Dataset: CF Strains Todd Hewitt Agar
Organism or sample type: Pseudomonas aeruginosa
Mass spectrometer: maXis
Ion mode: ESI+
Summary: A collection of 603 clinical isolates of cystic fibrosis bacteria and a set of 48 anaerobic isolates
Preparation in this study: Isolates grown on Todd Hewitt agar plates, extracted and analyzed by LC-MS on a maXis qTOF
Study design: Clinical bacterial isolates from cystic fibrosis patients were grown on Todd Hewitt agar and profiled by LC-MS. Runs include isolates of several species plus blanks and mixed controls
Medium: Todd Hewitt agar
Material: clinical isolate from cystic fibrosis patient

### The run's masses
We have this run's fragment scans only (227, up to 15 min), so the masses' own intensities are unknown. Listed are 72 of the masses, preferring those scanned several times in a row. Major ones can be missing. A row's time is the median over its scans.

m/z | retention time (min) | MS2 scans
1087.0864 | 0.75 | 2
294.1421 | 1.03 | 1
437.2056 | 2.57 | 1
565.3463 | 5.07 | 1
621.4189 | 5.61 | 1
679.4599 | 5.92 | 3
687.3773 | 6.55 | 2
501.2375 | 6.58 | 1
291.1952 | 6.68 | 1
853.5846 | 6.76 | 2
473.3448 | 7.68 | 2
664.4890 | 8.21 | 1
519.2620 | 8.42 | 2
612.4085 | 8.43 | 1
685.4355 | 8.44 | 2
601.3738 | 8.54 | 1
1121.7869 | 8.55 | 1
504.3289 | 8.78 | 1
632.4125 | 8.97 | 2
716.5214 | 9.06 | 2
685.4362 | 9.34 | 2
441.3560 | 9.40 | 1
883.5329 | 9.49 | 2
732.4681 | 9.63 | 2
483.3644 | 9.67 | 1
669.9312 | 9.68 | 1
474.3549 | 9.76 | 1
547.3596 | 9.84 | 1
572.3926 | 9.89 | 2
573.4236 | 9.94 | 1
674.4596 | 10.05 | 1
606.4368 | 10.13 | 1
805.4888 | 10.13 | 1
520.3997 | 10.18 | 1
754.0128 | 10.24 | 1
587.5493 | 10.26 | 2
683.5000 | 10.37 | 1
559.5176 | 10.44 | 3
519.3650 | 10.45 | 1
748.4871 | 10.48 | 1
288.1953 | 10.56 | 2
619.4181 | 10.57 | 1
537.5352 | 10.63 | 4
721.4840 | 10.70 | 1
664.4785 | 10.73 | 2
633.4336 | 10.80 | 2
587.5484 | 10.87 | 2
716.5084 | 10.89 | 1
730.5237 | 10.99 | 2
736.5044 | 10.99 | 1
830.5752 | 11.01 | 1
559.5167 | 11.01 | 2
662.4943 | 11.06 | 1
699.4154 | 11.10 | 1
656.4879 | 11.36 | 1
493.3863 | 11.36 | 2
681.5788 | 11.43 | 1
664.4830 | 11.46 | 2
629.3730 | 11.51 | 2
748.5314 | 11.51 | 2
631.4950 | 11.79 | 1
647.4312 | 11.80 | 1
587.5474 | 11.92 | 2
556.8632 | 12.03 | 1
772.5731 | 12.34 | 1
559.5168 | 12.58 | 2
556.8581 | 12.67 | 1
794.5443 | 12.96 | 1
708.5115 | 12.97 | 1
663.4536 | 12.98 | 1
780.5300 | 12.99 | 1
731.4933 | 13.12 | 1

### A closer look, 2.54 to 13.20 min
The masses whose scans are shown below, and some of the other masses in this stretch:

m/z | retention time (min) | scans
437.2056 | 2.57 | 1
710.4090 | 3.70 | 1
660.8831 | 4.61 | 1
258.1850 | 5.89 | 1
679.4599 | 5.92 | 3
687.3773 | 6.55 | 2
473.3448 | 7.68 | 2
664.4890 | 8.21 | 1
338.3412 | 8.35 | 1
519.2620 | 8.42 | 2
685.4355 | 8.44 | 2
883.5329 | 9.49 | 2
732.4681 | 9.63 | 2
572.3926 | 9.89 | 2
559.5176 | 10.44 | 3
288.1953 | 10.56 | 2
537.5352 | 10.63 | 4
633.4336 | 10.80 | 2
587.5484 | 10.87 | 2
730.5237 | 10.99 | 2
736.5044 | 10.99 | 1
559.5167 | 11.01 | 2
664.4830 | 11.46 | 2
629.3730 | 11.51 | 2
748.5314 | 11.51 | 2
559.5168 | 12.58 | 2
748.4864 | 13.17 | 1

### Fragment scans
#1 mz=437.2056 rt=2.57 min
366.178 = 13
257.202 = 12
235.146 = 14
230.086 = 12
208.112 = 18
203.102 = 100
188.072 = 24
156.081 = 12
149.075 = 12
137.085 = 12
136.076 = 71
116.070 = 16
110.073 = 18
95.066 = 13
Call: By mass alone: 156.081 C11H10N+, 116.070 C5H10NO2+.

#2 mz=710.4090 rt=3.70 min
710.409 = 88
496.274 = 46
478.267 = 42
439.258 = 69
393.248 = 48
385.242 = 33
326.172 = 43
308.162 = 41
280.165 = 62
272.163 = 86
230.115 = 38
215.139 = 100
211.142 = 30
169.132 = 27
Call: Tentatively CC(C)CC(NC(=O)C(NC(=O)C1CCCN1C(=O)C(N)CCC(=O)O)C(C)C)C(=O)NCC(=O)N1CCCC1C(=O)NC(C(=O)O)C(C)C or a related isomer (C33H55N7O10, [M+H]+).
Peak assignments:
  710.409 = C33H56N7O10+ precursor
  280.165 = C14H22N3O3+
  215.139 = C10H19N2O3+
  169.132 = C9H17N2O+

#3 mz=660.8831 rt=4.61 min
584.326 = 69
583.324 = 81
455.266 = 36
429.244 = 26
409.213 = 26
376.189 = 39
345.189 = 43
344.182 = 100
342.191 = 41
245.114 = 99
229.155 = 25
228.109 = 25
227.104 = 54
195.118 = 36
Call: No annotation.

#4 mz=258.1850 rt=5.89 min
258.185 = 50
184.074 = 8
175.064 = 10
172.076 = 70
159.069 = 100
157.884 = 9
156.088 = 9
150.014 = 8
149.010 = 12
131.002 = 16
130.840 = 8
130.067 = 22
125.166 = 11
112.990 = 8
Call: Ion C17H24NO+, likely [M+H]+ of C17H23NO; structure open. Class: Quinolines and derivatives.
Structure candidates for C17H23NO [M+H]+, most likely first:
  2-n-octyl-4-hydroxyquinoline, CCCCCCCCc1cc(=O)c2ccccc2[nH]1 (0.21)
  2-(5-methylheptyl)-1H-quinolin-4-one, CCC(C)CCCCc1cc(=O)c2ccccc2[nH]1 (0.08)
  2-(6-methylheptyl)-1H-quinolin-4-one, CC(C)CCCCCc1cc(=O)c2ccccc2[nH]1 (0.03)
  other (0.68)
Peak assignments:
  258.185 = C17H24NO+ precursor
  172.076 = C11H10NO+ (C6H14 lost)

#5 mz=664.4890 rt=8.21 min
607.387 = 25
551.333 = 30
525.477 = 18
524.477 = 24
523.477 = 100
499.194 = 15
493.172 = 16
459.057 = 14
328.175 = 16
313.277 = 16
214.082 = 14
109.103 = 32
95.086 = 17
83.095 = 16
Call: Best ion formula, uncertain: C35H71NO8P+. Much of the strong signal is not assigned to this ion.

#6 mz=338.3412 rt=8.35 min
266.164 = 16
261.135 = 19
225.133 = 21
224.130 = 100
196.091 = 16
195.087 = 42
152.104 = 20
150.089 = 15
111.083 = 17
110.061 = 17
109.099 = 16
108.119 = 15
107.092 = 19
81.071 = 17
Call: By mass alone: 110.061 C6H8NO+, 81.071 C6H9+.

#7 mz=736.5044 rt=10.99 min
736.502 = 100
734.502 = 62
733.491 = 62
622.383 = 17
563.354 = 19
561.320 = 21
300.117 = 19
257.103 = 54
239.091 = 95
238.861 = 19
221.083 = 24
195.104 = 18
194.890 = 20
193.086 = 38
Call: Unassigned.

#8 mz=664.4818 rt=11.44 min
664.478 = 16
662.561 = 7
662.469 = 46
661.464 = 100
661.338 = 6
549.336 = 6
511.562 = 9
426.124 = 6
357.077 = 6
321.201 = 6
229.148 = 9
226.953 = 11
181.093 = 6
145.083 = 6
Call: Unknown.

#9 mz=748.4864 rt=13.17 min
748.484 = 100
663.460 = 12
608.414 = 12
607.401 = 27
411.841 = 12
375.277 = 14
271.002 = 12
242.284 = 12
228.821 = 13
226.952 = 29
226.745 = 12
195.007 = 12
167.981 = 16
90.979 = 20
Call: Best ion formula, uncertain: C40H72NNaO8P+. This spectrum alone may not be enough to confirm it.

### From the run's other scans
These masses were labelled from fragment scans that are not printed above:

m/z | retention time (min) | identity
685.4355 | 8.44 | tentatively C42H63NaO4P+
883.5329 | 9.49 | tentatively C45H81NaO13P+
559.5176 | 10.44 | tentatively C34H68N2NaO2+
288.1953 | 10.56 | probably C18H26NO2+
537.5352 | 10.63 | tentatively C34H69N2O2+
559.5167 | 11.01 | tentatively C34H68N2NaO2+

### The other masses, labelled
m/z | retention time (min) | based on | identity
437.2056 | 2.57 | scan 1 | not assigned
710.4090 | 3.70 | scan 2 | tentatively CC(C)CC(NC(=O)C(NC(=O)C1CCCN1C(=O)C(N)CCC(=O)O)C(C)C)C(=O)NCC(=O)N1CCCC1C(=O)NC(C(=O)O)C(C)C or an isomer, C33H55N7O10 [M+H]+
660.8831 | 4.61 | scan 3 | not assigned
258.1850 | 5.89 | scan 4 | probably C17H23NO [M+H]+
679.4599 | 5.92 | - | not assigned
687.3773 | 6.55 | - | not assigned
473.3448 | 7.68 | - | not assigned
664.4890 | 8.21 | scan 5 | tentatively C35H71NO8P+ (the spectrum may be mixed)
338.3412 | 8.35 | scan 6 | not assigned
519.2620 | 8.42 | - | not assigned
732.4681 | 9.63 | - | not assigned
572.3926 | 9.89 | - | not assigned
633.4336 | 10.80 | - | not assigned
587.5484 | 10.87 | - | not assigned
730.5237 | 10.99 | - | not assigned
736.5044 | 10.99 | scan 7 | not assigned
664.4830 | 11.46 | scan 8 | not assigned
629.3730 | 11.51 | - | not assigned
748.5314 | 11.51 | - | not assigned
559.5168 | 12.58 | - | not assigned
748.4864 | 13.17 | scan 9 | tentatively C40H72NNaO8P+